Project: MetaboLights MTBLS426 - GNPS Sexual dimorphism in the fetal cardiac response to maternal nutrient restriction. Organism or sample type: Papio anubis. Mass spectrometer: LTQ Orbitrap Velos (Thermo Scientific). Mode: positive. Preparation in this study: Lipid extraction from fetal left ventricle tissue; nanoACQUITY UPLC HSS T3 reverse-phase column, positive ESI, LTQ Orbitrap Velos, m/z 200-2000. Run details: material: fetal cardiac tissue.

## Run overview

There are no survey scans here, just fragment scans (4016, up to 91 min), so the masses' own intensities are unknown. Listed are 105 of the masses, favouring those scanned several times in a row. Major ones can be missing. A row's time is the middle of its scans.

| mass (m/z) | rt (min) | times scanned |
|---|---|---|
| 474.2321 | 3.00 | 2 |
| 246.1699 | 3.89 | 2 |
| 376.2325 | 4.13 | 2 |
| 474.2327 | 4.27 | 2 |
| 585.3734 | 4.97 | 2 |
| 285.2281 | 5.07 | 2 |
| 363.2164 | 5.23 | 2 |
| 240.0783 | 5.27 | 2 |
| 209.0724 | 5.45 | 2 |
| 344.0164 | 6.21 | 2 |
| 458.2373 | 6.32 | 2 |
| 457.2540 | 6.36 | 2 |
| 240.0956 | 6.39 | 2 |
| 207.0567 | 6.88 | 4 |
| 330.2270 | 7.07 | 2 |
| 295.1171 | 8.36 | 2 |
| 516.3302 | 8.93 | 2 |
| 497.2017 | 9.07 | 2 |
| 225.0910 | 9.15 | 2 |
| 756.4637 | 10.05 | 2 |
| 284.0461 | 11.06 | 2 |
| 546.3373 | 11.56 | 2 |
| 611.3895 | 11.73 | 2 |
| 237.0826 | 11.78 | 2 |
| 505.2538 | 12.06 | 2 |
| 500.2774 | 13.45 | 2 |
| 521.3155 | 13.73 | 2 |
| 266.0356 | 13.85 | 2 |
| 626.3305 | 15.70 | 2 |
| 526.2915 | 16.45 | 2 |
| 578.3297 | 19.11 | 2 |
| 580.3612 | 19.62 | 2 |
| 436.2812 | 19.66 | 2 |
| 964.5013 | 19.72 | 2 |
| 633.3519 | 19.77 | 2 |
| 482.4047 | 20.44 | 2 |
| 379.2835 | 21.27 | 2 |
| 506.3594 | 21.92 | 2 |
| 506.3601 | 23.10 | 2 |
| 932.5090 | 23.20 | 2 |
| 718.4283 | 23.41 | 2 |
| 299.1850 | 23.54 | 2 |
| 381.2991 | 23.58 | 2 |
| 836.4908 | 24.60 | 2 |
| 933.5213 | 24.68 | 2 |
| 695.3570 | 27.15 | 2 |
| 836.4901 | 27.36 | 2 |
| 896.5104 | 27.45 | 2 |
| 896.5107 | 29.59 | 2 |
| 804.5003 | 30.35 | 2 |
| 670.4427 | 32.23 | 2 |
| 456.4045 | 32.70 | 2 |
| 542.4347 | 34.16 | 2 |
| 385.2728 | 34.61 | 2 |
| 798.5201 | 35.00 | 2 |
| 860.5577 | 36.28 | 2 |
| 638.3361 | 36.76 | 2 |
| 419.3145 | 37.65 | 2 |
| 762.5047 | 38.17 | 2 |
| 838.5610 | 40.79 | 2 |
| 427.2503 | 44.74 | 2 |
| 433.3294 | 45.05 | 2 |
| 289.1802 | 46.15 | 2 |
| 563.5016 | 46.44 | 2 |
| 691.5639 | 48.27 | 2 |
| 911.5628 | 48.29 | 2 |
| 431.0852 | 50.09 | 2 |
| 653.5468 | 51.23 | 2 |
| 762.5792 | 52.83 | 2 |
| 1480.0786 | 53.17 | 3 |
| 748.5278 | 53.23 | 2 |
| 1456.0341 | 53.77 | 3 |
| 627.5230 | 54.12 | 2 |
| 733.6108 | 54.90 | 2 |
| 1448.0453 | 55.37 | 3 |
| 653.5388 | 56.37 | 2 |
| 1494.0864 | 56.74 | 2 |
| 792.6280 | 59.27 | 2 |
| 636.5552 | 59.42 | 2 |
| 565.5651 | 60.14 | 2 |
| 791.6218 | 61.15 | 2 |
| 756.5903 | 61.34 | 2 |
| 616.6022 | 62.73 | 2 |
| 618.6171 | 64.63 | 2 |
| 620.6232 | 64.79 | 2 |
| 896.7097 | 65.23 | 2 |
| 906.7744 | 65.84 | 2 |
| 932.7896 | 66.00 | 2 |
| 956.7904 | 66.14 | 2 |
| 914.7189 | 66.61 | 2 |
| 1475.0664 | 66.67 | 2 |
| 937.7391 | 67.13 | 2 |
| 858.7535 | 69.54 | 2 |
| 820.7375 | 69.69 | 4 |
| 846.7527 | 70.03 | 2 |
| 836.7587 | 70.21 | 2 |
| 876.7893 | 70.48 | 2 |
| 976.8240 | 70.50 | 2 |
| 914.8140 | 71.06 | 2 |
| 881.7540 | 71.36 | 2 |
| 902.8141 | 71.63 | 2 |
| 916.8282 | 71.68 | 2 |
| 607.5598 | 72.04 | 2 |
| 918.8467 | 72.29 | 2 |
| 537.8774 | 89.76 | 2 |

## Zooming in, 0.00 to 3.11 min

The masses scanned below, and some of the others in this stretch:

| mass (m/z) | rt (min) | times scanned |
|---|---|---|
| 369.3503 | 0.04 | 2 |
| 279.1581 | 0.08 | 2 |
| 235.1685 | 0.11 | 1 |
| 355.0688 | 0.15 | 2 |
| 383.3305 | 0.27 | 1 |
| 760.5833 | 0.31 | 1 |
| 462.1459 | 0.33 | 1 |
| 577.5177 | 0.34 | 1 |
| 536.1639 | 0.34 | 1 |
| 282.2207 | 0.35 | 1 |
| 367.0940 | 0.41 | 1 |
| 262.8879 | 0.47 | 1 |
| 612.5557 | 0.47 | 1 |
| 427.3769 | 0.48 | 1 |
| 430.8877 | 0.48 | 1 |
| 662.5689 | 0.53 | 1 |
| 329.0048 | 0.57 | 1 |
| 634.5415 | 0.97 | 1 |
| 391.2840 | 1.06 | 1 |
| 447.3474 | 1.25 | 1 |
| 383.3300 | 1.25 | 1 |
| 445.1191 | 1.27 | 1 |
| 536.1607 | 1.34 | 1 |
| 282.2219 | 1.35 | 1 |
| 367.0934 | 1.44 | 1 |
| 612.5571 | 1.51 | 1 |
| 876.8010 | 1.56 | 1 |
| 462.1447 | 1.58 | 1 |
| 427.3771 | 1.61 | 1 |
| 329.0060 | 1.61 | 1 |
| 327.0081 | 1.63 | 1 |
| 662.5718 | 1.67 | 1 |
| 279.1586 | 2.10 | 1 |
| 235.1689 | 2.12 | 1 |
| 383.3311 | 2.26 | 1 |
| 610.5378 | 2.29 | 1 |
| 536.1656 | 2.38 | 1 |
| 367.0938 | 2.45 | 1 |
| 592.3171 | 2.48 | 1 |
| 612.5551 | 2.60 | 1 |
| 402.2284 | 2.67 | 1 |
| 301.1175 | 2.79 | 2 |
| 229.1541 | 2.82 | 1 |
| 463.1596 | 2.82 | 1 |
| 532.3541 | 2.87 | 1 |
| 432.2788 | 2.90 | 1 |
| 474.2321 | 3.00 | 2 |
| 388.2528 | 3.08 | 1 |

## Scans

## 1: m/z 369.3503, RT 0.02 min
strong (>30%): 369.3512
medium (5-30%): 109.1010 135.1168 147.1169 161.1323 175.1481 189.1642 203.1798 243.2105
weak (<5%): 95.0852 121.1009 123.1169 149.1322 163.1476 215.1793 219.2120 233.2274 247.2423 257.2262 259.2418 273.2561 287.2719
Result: The ion is C27H45+. Likely class: Steroids and steroid derivatives.
Peaks:
  369.3512 precursor
  287.2719 C21H35+ loss of C6H10
  273.2561 C20H33+ loss of C7H12
  259.2418 C19H31+
  257.2262 C19H29+
  247.2423 C18H31+
  243.2105 C18H27+
  233.2274 C17H29+
  219.2120 C16H27+
  215.1793 C16H23+
  203.1798 C15H23+
  189.1642 C14H21+
  175.1481 C13H19+
  163.1476 C12H19+
  161.1323 C12H17+
  149.1322 C11H17+
  147.1169 C11H15+
  135.1168 C10H15+
  123.1169 C9H15+
  121.1009 C9H13+
  109.1010 C8H13+
  95.0852 C7H11+

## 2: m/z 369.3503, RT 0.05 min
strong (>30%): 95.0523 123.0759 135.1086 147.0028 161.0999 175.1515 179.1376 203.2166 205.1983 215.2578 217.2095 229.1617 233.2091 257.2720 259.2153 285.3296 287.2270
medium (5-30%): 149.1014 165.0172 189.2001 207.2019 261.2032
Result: The ion is C27H45+. This scan alone may not settle the call. Some main peaks are unassigned, so the spectrum may be mixed.

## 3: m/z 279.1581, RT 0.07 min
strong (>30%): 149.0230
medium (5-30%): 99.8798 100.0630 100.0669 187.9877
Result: Likely formula C16H22O4 ([M+H]+, ion C16H23O4+).

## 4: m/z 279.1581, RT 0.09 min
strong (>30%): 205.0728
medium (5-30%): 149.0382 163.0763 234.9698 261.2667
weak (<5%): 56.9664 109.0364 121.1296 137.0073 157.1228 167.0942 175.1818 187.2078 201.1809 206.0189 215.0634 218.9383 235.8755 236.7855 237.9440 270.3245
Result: The ion is C16H23O4+. This scan alone may not settle the call. Some main peaks are unassigned, so the spectrum may be mixed.

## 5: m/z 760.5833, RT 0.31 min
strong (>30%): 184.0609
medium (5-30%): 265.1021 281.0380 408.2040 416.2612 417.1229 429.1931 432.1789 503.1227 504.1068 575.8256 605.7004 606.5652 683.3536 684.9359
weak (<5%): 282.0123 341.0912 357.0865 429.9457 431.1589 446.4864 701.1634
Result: Probably PC 34:1, C42H83NO8P, as [M]+.
Peaks:
  184.0609 C8H10NO4+

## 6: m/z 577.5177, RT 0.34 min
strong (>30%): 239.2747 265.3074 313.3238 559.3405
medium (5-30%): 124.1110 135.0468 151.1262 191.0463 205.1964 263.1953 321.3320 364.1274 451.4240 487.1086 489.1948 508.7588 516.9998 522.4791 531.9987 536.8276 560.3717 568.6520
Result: Best ion formula, uncertain: C37H69O4+. This scan alone may not settle the call. Some main peaks are unassigned, so the spectrum may be mixed.

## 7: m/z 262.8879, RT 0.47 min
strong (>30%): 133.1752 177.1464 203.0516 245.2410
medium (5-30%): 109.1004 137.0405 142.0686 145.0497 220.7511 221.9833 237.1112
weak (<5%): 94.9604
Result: Reads as inorganic or metal-containing ion. This scan alone may not settle the call.

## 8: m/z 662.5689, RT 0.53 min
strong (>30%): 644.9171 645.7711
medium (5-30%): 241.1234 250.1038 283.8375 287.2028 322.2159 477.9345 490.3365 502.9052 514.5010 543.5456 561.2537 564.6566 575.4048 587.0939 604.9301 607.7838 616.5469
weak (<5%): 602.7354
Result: Reads as inorganic or metal-containing ion.

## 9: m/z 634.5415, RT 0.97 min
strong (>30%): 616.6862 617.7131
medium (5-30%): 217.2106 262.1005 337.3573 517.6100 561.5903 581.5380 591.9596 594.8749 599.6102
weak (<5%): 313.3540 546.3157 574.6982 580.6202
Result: Reads as inorganic or metal-containing ion.

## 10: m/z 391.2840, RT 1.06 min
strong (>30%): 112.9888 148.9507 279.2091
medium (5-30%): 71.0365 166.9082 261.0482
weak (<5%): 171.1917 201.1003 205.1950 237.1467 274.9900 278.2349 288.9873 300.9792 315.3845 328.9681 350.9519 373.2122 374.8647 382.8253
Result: Best ion formula, uncertain: C24H39O4+. Some main peaks are unassigned, so the spectrum may be mixed.

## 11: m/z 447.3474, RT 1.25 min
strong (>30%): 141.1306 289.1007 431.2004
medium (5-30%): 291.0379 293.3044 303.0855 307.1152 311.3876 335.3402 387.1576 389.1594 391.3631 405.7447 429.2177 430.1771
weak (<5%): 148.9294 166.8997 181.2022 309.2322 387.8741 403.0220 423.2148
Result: Best ion formula, uncertain: C28H47O4+. This scan alone may not settle the call. Some main peaks are unassigned, so the spectrum may be mixed.

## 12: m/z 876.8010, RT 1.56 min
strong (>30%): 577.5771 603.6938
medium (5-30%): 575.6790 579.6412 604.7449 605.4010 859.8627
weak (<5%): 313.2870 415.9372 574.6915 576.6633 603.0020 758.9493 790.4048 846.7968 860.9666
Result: Best ion formula, uncertain: C55H106NO6+.
Peaks:
  579.6412 C40H83O+

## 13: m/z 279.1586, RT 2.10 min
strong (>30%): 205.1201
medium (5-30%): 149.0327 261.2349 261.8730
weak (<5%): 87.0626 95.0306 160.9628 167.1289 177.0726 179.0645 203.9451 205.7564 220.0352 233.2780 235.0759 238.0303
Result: Best ion formula, uncertain: C16H23O4+. Some main peaks are unassigned, so the spectrum may be mixed.

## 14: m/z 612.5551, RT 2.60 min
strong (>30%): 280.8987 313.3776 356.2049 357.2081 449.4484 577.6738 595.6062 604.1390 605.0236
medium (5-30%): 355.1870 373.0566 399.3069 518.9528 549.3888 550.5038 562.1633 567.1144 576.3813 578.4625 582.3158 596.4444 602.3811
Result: Best ion formula, uncertain: C37H74NO5+. Some main peaks are unassigned, so the spectrum may be mixed.

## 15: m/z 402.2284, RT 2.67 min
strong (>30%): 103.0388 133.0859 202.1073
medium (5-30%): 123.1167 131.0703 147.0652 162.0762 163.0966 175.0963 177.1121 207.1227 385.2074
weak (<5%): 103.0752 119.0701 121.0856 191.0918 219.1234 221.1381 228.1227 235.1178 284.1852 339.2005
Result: Fragments with one fitting formula: 123.1167 C9H15+, 103.0388 C4H7O3+. Candidate ion formulas, none certain: C20H36NO5S+ 0.22; C23H32NO5+ 0.14. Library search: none.

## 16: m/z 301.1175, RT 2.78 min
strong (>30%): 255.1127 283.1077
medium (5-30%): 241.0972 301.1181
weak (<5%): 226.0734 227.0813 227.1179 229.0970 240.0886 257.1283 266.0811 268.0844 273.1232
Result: Likely formula C16H16N2O4 ([M+H]+, ion C16H17N2O4+).
Structure candidates for C16H16N2O4 [M+H]+, most likely first:
  C=CC1=C(C)C(=CC2=C(C)C(=CCC(=O)O)C(=O)N2)NC1=O (in silico) 5%
  C=CC1=C(C)C(=O)NC1=CC1=C(C)C(=CCC(=O)O)C(=O)N1 (in silico) 5%
  none of these 90%
Peaks:
  301.1181 precursor
  283.1077 C16H15N2O3+ loss of H2O
  255.1127 C15H15N2O2+ loss of CH2O2
  241.0972 C14H13N2O2+ loss of C2H4O2

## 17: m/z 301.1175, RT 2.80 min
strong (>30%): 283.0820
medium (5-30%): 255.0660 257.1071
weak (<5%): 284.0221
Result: Best ion formula, uncertain: C16H17N2O4+.
Structure candidates for C16H16N2O4 [M+H]+, most likely first:
  NPPB, O=C(O)c1cc([N+](=O)[O-])ccc1NCCCc1ccccc1 10%
  none of these 90%
Peaks:
  283.0820 C16H13NO4+•
  255.0660 C15H11O4+ loss of CH6N2

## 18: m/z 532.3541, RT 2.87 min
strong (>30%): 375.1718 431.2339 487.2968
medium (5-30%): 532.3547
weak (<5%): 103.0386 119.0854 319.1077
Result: Mass differences fit C2H7N to 487.2968. Candidate ion formulas, none certain: C31H51NO4P+ 0.27. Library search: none.

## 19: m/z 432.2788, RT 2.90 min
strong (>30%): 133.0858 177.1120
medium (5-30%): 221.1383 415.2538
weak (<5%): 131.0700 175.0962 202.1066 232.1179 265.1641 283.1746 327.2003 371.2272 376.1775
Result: [M+NH4]+ of C18H38O10; best candidate, uncertain: Nonaethylene glycol, OCCOCCOCCOCCOCCOCCOCCOCCOCCO. Likely class: Organooxygen compounds.
Structure candidates for C18H38O10 [M+NH4]+, most likely first:
  Nonaethylene glycol, OCCOCCOCCOCCOCCOCCOCCOCCOCCO 69%
  none of these 31%
Peaks:
  415.2538 C18H39O10+ loss of NH3
  221.1383 C10H21O5+
  177.1120 C8H17O4+
  133.0858 C6H13O3+

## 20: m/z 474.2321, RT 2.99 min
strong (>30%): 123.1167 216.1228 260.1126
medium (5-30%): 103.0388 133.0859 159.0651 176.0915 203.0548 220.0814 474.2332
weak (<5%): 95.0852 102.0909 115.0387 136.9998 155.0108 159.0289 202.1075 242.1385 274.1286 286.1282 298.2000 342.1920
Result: Best ion formula, uncertain: C22H36NO10+.
Peaks:
  474.2332 precursor
  286.1282 C13H20NO6+
  260.1126 C11H18NO6+
  242.1385 C12H20NO4+
  220.0814 C8H14NO6+
  216.1228 C10H18NO4+
  203.0548 C8H11O6+
  176.0915 C7H14NO4+
  159.0651 C7H11O4+
  133.0859 C6H13O3+
  123.1167 C9H15+
  103.0388 C4H7O3+

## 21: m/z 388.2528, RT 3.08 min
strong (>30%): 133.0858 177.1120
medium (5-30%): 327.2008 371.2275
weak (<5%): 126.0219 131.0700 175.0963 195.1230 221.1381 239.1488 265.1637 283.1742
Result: [M+NH4]+ of C16H34O9; best candidate, uncertain: Octaethylene glycol, OCCOCCOCCOCCOCCOCCOCCOCCO. Likely class: Organooxygen compounds.
Structure candidates for C16H34O9 [M+NH4]+, most likely first:
  Octaethylene glycol, OCCOCCOCCOCCOCCOCCOCCOCCO 69%
  none of these 31%
Peaks:
  371.2275 C16H35O9+ loss of NH3
  327.2008 C14H31O8+ loss of C2H7NO
  177.1120 C8H17O4+
  133.0858 C6H13O3+

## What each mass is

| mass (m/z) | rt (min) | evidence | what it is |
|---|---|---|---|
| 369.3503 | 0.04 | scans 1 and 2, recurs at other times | C27H45+ (perhaps background, or a peak's tail) |
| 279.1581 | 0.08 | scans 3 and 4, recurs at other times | probably C16H22O4 [M+H]+ (perhaps background, or a peak's tail) |
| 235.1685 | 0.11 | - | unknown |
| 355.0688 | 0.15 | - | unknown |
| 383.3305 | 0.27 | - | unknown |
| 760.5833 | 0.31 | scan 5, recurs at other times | likely PC 34:1, C42H83NO8P [M]+ (perhaps background, or a peak's tail) |
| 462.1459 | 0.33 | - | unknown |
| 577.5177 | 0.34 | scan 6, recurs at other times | tentatively C37H69O4+ (the spectrum may be mixed) (perhaps background, or a peak's tail) |
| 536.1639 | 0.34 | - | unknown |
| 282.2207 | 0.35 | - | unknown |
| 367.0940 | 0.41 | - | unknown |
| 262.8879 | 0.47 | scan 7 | probably an inorganic or metal-containing ion |
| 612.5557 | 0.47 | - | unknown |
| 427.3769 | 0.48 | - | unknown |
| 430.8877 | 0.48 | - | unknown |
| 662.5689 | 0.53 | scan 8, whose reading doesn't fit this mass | unknown |
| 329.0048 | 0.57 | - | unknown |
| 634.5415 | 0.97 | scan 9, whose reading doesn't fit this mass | unknown |
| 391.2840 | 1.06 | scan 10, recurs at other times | tentatively C24H39O4+ (the spectrum may be mixed) (perhaps background, or a peak's tail) |
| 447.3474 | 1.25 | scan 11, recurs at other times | tentatively C28H47O4+ (the spectrum may be mixed) (perhaps background, or a peak's tail) |
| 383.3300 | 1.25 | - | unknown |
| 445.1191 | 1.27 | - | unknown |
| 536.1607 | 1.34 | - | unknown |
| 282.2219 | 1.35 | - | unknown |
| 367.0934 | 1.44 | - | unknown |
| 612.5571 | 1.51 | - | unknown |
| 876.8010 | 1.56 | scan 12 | tentatively C55H106NO6+ |
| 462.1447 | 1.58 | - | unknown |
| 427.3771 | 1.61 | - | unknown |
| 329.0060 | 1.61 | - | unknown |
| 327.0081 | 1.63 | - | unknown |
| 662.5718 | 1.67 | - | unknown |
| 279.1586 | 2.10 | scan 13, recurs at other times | tentatively C16H23O4+ (the spectrum may be mixed) (perhaps background, or a peak's tail) |
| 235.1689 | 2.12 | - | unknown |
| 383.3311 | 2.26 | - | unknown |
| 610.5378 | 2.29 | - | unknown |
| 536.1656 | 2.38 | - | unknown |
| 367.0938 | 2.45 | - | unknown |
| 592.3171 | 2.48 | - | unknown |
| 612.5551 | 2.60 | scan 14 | tentatively C37H74NO5+ (the spectrum may be mixed) |
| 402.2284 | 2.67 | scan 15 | unknown |
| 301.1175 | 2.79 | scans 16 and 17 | probably C16H16N2O4 [M+H]+ |
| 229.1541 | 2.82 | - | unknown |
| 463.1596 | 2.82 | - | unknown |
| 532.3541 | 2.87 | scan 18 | unknown |
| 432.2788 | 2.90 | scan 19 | tentatively Nonaethylene glycol, C18H38O10 [M+NH4]+, usually a lab contaminant |
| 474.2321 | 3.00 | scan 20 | tentatively C22H36NO10+ |
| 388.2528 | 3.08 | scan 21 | tentatively Octaethylene glycol, C16H34O9 [M+NH4]+, usually a lab contaminant |